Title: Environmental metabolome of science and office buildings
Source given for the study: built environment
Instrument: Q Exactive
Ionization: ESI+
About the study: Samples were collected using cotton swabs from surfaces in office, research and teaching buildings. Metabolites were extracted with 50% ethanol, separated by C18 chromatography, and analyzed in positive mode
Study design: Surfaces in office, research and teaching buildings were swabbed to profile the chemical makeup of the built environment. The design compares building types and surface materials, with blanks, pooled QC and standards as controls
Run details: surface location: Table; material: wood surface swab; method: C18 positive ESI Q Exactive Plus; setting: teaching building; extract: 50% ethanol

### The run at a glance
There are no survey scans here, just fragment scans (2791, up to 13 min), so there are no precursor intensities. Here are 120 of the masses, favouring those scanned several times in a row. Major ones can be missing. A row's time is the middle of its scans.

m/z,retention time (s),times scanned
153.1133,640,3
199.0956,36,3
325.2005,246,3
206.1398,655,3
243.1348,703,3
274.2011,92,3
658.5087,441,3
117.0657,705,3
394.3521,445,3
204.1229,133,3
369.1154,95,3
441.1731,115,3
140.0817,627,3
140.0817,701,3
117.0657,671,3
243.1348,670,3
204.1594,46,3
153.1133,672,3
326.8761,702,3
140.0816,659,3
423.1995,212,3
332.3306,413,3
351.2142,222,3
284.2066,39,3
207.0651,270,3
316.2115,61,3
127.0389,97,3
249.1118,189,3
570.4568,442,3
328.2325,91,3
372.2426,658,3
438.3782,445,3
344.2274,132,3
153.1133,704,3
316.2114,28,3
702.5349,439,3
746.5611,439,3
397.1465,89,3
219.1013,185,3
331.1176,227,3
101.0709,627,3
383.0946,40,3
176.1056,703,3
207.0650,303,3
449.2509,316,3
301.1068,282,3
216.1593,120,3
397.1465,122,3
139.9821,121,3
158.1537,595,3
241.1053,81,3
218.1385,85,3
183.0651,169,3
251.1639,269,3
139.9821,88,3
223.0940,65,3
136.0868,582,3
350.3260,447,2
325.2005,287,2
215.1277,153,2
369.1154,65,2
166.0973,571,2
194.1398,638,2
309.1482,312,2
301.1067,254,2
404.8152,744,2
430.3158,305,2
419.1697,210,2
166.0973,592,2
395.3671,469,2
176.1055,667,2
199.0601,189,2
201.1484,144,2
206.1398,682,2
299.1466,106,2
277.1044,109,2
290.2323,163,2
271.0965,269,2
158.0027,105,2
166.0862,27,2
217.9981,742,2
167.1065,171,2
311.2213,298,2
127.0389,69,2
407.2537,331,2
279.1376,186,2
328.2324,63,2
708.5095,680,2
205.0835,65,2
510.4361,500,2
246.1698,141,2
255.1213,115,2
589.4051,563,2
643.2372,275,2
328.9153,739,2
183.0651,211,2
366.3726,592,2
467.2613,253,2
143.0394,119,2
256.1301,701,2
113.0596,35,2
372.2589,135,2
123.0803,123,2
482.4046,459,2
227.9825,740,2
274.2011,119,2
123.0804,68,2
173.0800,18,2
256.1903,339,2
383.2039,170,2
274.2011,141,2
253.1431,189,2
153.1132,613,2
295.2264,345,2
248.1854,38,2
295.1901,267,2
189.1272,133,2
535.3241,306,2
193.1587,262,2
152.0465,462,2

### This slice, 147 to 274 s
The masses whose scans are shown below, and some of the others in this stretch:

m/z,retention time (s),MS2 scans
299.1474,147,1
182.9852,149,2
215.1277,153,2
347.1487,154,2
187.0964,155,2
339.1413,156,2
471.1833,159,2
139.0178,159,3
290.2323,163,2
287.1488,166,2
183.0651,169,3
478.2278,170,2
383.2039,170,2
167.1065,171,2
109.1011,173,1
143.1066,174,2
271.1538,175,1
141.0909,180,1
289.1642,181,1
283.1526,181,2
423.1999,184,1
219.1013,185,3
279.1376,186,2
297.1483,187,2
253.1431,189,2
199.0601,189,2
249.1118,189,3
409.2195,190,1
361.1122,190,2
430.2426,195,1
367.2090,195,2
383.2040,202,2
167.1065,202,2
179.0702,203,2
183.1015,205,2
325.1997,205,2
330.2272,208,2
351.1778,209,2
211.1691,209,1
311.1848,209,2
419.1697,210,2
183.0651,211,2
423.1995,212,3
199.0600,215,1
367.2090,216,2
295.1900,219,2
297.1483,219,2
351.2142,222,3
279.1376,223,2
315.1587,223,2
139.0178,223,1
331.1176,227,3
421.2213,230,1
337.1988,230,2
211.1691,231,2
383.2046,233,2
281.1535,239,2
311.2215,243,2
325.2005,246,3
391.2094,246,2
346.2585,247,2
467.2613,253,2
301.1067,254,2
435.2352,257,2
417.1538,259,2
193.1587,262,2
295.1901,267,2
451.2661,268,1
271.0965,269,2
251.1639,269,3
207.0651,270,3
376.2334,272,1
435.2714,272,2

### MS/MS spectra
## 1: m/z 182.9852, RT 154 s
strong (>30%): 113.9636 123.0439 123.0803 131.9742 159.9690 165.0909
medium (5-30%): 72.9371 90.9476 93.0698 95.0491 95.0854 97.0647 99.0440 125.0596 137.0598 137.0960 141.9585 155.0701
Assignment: Probably not a sample metabolite as such: iron adduct ion, FeC5H7N2O2+. A better scan would help confirm this.

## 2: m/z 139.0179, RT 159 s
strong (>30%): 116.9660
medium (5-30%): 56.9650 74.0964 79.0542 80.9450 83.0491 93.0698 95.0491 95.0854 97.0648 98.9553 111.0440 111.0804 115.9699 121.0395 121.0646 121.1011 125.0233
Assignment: No annotation.

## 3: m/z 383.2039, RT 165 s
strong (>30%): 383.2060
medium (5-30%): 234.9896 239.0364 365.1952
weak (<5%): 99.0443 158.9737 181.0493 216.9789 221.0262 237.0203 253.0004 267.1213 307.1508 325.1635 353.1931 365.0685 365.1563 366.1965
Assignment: Losses from the precursor: CH2O to 353.1931. Low-mass fragments fit 99.0443 C5H7O2+.

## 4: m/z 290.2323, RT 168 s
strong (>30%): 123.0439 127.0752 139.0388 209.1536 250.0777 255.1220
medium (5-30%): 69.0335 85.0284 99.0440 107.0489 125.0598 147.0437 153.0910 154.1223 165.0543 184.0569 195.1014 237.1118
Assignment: Ion formula probably C15H32NO4+.

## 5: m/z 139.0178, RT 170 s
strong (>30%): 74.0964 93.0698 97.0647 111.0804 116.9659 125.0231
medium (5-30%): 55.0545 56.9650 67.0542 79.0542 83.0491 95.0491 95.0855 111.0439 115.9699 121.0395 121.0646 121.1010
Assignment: Low-mass fragments fit 55.0545 C4H7+.

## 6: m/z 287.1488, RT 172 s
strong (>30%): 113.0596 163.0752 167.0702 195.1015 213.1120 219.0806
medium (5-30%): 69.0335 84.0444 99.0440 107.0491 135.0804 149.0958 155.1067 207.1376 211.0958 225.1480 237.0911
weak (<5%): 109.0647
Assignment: Ion formula probably C14H23O6+.
Possible structures for C14H22O6 [M+H]+ (probability): C=C(C)C(=O)OCCOCCOCCOC(=O)C(=C)C: 12% | none of these: 88%
Peaks: 69.0335: C4H5O+ | 99.0440: C5H7O2+ (C9H16O4 lost) | 107.0491: C7H7O+ (C7H16O5 lost) | 109.0647: C7H9O+ (C7H14O5 lost) | 113.0596: C6H9O2+ (C8H14O4 lost) | 135.0804: C9H11O+ (C5H12O5 lost) | 149.0958: C10H13O+ (C4H10O5 lost) | 155.1067: C9H15O2+ (C5H8O4 lost) | 167.0702: C9H11O3+ (C5H12O3 lost) | 195.1015: C11H15O3+ (C3H8O3 lost) | 207.1376: C13H19O2+ (CH4O4 lost) | 211.0958: C11H15O4+ (C3H8O2 lost) | 213.1120: C11H17O4+ (C3H6O2 lost) | 225.1480: C13H21O3+ (CH2O3 lost)

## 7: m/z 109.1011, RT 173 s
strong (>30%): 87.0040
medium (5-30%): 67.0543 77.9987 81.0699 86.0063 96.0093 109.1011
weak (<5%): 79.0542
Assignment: Composition C8H13+; not identified further. A better scan would help confirm this. Much of the strong signal is not assigned to this ion.

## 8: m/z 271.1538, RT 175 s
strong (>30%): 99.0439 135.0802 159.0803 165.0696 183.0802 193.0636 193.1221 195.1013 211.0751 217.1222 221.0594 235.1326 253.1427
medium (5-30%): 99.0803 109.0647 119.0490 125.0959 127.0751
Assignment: Likely formula C14H22O5 ([M+H]+, ion C14H23O5+). A better scan would help confirm this.
Peaks: 99.0439: C5H7O2+ (C9H16O3 lost) | 99.0803: C6H11O+ (C8H12O4 lost) | 109.0647: C7H9O+ (C7H14O4 lost) | 119.0490: C8H7O+ | 127.0751: C7H11O2+ (C7H12O3 lost) | 135.0802: C9H11O+ (C5H12O4 lost) | 159.0803: C11H11O+ | 183.0802: C13H11O+ | 193.1221: C12H17O2+ (C2H6O3 lost) | 195.1013: C11H15O3+ (C3H8O2 lost) | 217.1222: C14H17O2+ (3 H2O lost) | 235.1326: C14H19O3+ (2 H2O lost) | 253.1427: C14H21O4+ (H2O lost)

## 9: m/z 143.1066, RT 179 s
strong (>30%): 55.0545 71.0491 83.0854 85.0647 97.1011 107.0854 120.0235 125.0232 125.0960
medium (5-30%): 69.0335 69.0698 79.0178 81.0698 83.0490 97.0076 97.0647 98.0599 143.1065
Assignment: Composition C8H15O2+; not identified further. May be an in-source fragment.
Peaks: 55.0545: C4H7+ (C4H8O2 lost) | 69.0335: C4H5O+ (C4H10O lost) | 69.0698: C5H9+ (C3H6O2 lost) | 71.0491: C4H7O+ (C4H8O lost) | 81.0698: C6H9+ (C2H6O2 lost) | 83.0490: C5H7O+ (C3H8O lost) | 83.0854: C6H11+ (C2H4O2 lost) | 85.0647: C5H9O+ (C3H6O lost) | 97.0647: C6H9O+ (C2H6O lost) | 97.1011: C7H13+ (CH2O2 lost) | 107.0854: C8H11+ (2 H2O lost) | 143.1065: precursor

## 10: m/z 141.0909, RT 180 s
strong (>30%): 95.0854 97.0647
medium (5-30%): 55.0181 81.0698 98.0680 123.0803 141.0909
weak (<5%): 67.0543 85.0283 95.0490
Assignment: Composition C8H13O2+; not identified further. A better scan would help confirm this.
Peaks: 55.0181: C3H3O+ (C5H10O lost) | 67.0543: C5H7+ (C3H6O2 lost) | 81.0698: C6H9+ (C2H4O2 lost) | 85.0283: C4H5O2+ (C4H8 lost) | 95.0490: C6H7O+ (C2H6O lost) | 95.0854: C7H11+ (CH2O2 lost) | 97.0647: C6H9O+ (C2H4O lost) | 123.0803: C8H11O+ (H2O lost) | 141.0909: precursor

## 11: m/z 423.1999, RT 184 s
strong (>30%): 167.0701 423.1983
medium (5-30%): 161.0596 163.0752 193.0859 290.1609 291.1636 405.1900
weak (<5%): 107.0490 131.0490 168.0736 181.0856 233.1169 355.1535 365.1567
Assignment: Losses from the precursor: H2O to 405.1900. Low-mass fragments fit 167.0701 C9H11O3+.

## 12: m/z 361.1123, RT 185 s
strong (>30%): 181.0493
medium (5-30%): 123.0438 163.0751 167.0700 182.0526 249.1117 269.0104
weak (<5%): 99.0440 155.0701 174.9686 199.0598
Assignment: [M+H]+ of C15H20O10; a weak lead is COc1cc(C(=O)OCC2OC(O)C(O)C(O)C2O)cc(OC)c1O or something close to it.
Possible structures for C15H20O10 [M+H]+ (probability): COc1cc(C(=O)OCC2OC(O)C(O)C(O)C2O)cc(OC)c1O: 35% | none of these: 65%
Peaks: 99.0440: C5H7O2+ | 123.0438: C7H7O2+ | 155.0701: C8H11O3+ | 163.0751: C10H11O2+ (C5H10O8 lost) | 167.0700: C9H11O3+ (C6H10O7 lost) | 181.0493: C9H9O4+ (C6H12O6 lost) | 199.0598: C9H11O5+ (C6H10O5 lost) | 249.1117: C14H17O4+ (CH4O6 lost)

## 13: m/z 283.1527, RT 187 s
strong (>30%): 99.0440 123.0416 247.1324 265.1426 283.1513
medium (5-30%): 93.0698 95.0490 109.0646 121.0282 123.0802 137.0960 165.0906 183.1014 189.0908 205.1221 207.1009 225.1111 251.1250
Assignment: Losses from the precursor: H2O to 265.1426, 2 H2O to 247.1324, C6H10O4 to 137.0960. Low-mass fragments fit 137.0960 C9H13O+, 123.0802 C8H11O+, 109.0646 C7H9O+, 99.0440 C5H7O2+, 95.0490 C6H7O+, 93.0698 C7H9+.

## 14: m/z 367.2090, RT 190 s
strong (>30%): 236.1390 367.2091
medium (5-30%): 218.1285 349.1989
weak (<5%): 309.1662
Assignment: [M+Na]+ of C18H32O6; a weak lead is delta14-9-PhytoF, CCC(O)C=CC(O)C1CC(O)C(CCCCCCCC(=O)O)O1 or something close to it.
Possible structures for C18H32O6 [M+Na]+ (probability): delta14-9-PhytoF, CCC(O)C=CC(O)C1CC(O)C(CCCCCCCC(=O)O)O1: 14% | delta10-13-PhytoF, CCC1OC(C(O)C=CC(O)CCCCCCCC(=O)O)CC1O: 6% | delta14-10-PhytoF, CCC(O)C=CC1OC(C(O)CCCCCCCC(=O)O)CC1O: 6% | FA 18:2+4O, CCC(O)C1CC(O)C(C=CC(O)CCCCCCCC(=O)O)O1: 6% | CCC(O)C1CC(O)C(CC=CCC(O)CCCCCC(=O)O)O1: 5% | none of these: 63%
Peaks: 309.1662: C15H26NaO5+ (C3H6O lost) | 349.1989: C18H30NaO5+ (H2O lost) | 367.2091: precursor

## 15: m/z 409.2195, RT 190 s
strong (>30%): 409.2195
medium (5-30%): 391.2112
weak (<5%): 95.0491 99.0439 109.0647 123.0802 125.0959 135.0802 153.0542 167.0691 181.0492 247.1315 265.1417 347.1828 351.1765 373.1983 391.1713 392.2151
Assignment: Ion formula probably C20H34NaO7+. The call may need more than this one scan.

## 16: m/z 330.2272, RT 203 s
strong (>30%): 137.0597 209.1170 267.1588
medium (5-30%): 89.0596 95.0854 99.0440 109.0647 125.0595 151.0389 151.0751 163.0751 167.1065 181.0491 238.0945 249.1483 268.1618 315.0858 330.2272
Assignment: Likely formula C17H28O5 ([M+NH4]+, ion C17H32NO5+).
Possible structures for C17H28O5 [M+NH4]+ (probability): Arteether, CCOC1OC2OC3(C)CCC4C(C)CCC(C1C)C24OO3: 23% | none of these: 77%
Peaks: 95.0854: C7H11+ | 99.0440: C5H7O2+ | 109.0647: C7H9O+ | 125.0595: C7H9O2+ | 137.0597: C8H9O2+ | 151.0389: C8H7O3+ | 151.0751: C9H11O2+ | 163.0751: C10H11O2+ | 167.1065: C10H15O2+ (C7H17NO3 lost) | 181.0491: C9H9O4+ | 249.1483: C15H21O3+ | 267.1588: C15H23O4+ | 330.2272: precursor

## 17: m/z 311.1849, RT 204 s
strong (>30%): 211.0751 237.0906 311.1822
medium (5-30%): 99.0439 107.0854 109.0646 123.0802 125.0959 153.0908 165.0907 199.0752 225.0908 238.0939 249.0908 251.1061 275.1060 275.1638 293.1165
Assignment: Ion formula probably C17H27O5+. A better scan would help confirm this. Much of the strong signal is not assigned to this ion.

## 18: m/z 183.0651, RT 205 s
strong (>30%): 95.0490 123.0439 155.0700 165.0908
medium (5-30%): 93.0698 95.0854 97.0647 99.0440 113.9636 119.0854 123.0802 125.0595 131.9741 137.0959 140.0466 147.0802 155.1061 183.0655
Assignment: [M+H]+ of C9H10O4; a weak lead is Syringaldehyde, COc1cc(C=O)cc(OC)c1O or something close to it.
Possible structures for C9H10O4 [M+H]+ (probability): Syringaldehyde, COc1cc(C=O)cc(OC)c1O: 35% | methyl 3,9-dioxatricyclo[6.1.0.02,4]non-6-ene-4-carboxylate, COC(=O)C12CC=CC3OC3C1O2: 3% | 4-Hydroxy-2,6-dimethoxybenzaldehyde, COc1cc(O)cc(OC)c1C=O: 3% | none of these: 59%
Peaks: 93.0698: C7H9+ (C2H2O4 lost) | 95.0490: C6H7O+ (C3H4O3 lost) | 95.0854: C7H11+ (C2O4 lost) | 97.0647: C6H9O+ (C3H2O3 lost) | 99.0440: C5H7O2+ (C4H4O2 lost) | 123.0439: C7H7O2+ (C2H4O2 lost) | 125.0595: C7H9O2+ (C2H2O2 lost) | 140.0466: C7H8O3+• | 155.0700: C8H11O3+ (CO lost) | 183.0655: precursor

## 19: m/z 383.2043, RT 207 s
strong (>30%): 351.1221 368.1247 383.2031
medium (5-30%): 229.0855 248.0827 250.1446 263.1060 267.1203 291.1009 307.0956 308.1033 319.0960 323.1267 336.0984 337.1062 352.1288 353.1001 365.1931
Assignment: Ion formula probably C18H32NaO7+. A better scan would help confirm this.

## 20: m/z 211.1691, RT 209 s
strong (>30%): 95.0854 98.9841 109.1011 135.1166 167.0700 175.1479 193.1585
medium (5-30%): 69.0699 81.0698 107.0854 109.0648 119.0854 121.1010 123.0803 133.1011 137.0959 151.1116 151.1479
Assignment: Likely formula C13H22O2 ([M+H]+, ion C13H23O2+).
Peaks: 69.0699: C5H9+ (C8H14O2 lost) | 81.0698: C6H9+ (C7H14O2 lost) | 95.0854: C7H11+ (C6H12O2 lost) | 107.0854: C8H11+ (C5H12O2 lost) | 109.0648: C7H9O+ (C6H14O lost) | 109.1011: C8H13+ (C5H10O2 lost) | 121.1010: C9H13+ (C4H10O2 lost) | 123.0803: C8H11O+ (C5H12O lost) | 133.1011: C10H13+ | 135.1166: C10H15+ (C3H8O2 lost) | 137.0959: C9H13O+ (C4H10O lost) | 151.1116: C10H15O+ (C3H8O lost) | 151.1479: C11H19+ (C2H4O2 lost) | 175.1479: C13H19+ (2 H2O lost) | 193.1585: C13H21O+ (H2O lost)

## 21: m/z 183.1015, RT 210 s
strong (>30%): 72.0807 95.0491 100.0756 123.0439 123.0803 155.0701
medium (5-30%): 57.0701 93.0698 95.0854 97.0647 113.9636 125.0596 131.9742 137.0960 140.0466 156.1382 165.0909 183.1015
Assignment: Composition C10H15O3+; not identified further.
Peaks: 57.0701: C4H9+ (C6H6O3 lost) | 93.0698: C7H9+ (C3H6O3 lost) | 95.0491: C6H7O+ (C4H8O2 lost) | 95.0854: C7H11+ (C3H4O3 lost) | 97.0647: C6H9O+ (C4H6O2 lost) | 123.0439: C7H7O2+ (C3H8O lost) | 123.0803: C8H11O+ (C2H4O2 lost) | 125.0596: C7H9O2+ (C3H6O lost) | 137.0960: C9H13O+ (CH2O2 lost) | 140.0466: C7H8O3+• | 155.0701: C8H11O3+ (C2H4 lost) | 165.0909: C10H13O2+ (H2O lost) | 183.1015: precursor

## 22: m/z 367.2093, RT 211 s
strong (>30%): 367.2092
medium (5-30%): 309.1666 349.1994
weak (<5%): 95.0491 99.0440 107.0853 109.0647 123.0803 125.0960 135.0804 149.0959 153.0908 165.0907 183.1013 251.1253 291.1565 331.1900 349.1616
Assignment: Tentatively the lipid FA 18:2;O4 (C18H32O6, [M+Na]+).
Peaks: 95.0491: C6H7O+ | 99.0440: C5H7O2+ | 107.0853: C8H11+ | 109.0647: C7H9O+ | 123.0803: C8H11O+ | 135.0804: C9H11O+ | 149.0959: C10H13O+ | 153.0908: C9H13O2+ | 165.0907: C10H13O2+ | 183.1013: C10H15O3+ (C8H17NaO3 lost) | 251.1253: C12H20NaO4+ (C6H12O2 lost) | 291.1565: C15H24NaO4+ (C3H8O2 lost) | 309.1666: C15H26NaO5+ (C3H6O lost) | 367.2092: precursor

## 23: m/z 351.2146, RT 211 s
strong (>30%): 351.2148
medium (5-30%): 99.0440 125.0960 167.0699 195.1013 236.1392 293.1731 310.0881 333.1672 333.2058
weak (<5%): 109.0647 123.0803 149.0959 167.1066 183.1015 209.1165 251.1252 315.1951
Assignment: Low-mass fragments fit 167.1066 C10H15O2+, 149.0959 C10H13O+, 123.0803 C8H11O+, 109.0647 C7H9O+, 99.0440 C5H7O2+.

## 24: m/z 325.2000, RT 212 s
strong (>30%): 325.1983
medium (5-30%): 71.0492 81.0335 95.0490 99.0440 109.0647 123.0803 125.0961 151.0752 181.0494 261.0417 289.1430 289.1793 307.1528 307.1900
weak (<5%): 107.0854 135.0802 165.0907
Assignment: Losses from the precursor: H2O to 307.1900, 2 H2O to 289.1793. Low-mass fragments fit 151.0752 C9H11O2+, 135.0802 C9H11O+, 123.0803 C8H11O+, 109.0647 C7H9O+, 107.0854 C8H11+, 99.0440 C5H7O2+, 95.0490 C6H7O+, 81.0335 C5H5O+, 71.0492 C4H7O+.

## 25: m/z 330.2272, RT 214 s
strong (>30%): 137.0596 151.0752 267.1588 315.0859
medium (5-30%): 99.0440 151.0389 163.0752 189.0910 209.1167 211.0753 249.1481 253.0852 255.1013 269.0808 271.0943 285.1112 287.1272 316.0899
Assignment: Likely formula C17H28O5 ([M+NH4]+, ion C17H32NO5+).

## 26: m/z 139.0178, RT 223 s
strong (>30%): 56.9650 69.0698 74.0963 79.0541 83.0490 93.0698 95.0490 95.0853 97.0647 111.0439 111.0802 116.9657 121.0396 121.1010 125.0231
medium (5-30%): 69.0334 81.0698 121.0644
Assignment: Unknown.

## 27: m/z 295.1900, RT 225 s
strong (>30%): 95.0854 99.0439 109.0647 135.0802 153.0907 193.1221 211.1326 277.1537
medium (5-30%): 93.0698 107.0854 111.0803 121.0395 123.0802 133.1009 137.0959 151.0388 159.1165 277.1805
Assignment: Ion formula probably C17H27O4+.
Peaks: 93.0698: C7H9+ | 95.0854: C7H11+ | 99.0439: C5H7O2+ (C12H20O2 lost) | 107.0854: C8H11+ (C9H16O4 lost) | 109.0647: C7H9O+ (C10H18O3 lost) | 111.0803: C7H11O+ (C10H16O3 lost) | 123.0802: C8H11O+ (C9H16O3 lost) | 133.1009: C10H13+ (C7H14O4 lost) | 135.0802: C9H11O+ (C8H16O3 lost) | 137.0959: C9H13O+ (C8H14O3 lost) | 151.0388: C8H7O3+ (C9H20O lost) | 153.0907: C9H13O2+ (C8H14O2 lost) | 159.1165: C12H15+ (C5H12O4 lost) | 193.1221: C12H17O2+ (C5H10O2 lost) | 211.1326: C12H19O3+ (C5H8O lost) | 277.1805: C17H25O3+ (H2O lost)

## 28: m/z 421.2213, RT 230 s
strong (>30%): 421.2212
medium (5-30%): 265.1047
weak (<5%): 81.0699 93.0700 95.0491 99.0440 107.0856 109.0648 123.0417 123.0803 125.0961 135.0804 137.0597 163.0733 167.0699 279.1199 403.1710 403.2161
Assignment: Low-mass fragments fit 137.0597 C8H9O2+, 135.0804 C9H11O+, 123.0803 C8H11O+, 109.0648 C7H9O+, 107.0856 C8H11+, 99.0440 C5H7O2+, 95.0491 C6H7O+, 93.0700 C7H9+, 81.0699 C6H9+.

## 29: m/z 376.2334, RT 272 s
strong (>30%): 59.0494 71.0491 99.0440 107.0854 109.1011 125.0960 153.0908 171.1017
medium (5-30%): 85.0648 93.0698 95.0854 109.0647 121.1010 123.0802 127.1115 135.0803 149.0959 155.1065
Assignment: Likely formula C18H30O7 ([M+NH4]+, ion C18H34NO7+).
Peaks: 59.0494: C3H7O+ | 71.0491: C4H7O+ | 85.0648: C5H9O+ | 93.0698: C7H9+ | 95.0854: C7H11+ | 99.0440: C5H7O2+ | 107.0854: C8H11+ | 109.0647: C7H9O+ | 109.1011: C8H13+ | 121.1010: C9H13+ | 123.0802: C8H11O+ | 127.1115: C8H15O+ | 135.0803: C9H11O+ | 149.0959: C10H13O+ | 153.0908: C9H13O2+ | 155.1065: C9H15O2+ | 171.1017: C9H15O3+

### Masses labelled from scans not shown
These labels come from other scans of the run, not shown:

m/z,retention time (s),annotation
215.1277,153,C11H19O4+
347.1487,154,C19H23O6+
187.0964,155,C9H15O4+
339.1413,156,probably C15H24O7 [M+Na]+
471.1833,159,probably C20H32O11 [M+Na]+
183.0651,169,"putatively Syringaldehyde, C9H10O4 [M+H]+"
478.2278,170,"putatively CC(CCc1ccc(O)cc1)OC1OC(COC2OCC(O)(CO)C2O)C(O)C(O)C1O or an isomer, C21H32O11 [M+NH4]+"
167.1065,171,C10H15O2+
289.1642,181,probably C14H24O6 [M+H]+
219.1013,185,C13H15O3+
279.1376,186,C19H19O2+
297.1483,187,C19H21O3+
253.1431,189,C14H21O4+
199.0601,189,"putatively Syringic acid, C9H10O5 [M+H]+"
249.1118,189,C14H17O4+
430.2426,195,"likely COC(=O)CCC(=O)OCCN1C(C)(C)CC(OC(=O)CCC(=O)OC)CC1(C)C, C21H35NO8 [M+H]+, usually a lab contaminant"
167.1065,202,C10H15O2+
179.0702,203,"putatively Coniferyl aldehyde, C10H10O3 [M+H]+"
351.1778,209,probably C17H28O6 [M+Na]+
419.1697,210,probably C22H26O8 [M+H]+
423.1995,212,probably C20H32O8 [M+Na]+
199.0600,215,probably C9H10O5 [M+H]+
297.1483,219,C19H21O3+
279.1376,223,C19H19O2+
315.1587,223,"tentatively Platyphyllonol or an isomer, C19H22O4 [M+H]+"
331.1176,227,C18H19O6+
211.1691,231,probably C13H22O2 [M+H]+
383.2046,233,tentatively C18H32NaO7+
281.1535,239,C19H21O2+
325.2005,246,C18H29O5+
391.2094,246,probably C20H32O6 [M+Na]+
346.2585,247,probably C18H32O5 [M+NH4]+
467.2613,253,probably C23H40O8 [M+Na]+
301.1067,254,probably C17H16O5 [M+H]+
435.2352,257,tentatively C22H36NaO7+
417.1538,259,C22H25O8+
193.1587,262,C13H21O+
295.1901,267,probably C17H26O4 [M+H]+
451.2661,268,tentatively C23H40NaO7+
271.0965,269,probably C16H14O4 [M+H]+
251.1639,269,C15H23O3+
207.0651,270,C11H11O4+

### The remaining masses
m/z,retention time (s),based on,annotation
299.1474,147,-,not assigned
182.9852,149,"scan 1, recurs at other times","probably an iron adduct ion (perhaps background, or a peak's tail)"
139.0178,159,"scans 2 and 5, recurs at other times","not assigned (perhaps background, or a peak's tail)"
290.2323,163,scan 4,tentatively C15H32NO4+
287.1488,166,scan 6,tentatively C14H23O6+
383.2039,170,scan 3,not assigned
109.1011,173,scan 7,probably C8H13+ (the spectrum may be mixed)
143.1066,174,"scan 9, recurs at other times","C8H15O2+ (perhaps background, or a peak's tail)"
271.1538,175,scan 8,probably C14H22O5 [M+H]+
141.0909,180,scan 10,probably C8H13O2+
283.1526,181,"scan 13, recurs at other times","not assigned (perhaps background, or a peak's tail)"
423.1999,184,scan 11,not assigned
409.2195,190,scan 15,tentatively C20H34NaO7+
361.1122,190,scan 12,"tentatively COc1cc(C(=O)OCC2OC(O)C(O)C(O)C2O)cc(OC)c1O or an isomer, C15H20O10 [M+H]+"
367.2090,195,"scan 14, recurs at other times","tentatively delta14-9-PhytoF or an isomer, C18H32O6 [M+Na]+ (perhaps background, or a peak's tail)"
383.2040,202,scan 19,tentatively C18H32NaO7+
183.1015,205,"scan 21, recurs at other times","C10H15O3+ (perhaps background, or a peak's tail)"
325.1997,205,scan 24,not assigned
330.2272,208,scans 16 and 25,probably C17H28O5 [M+NH4]+
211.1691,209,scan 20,probably C13H22O2 [M+H]+
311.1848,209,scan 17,tentatively C17H27O5+ (the spectrum may be mixed)
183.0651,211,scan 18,"tentatively Syringaldehyde or an isomer, C9H10O4 [M+H]+"
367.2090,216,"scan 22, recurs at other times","tentatively FA 18:2;O4, C18H32O6 [M+Na]+ (perhaps background, or a peak's tail)"
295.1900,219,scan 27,tentatively C17H27O4+
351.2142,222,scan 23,not assigned
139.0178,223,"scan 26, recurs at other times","not assigned (perhaps background, or a peak's tail)"
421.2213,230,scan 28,not assigned
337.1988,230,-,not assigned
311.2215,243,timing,probably [M+H-H2O]+ of the molecule that gives 346.2585 (C18H32O5)
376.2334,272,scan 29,probably C18H30O7 [M+NH4]+
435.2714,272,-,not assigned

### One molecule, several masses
- At 247 s, 2 masses probably come from one molecule, C18H32O5: 346.2585 [M+NH4]+ and 311.2215 [M+H-H2O]+.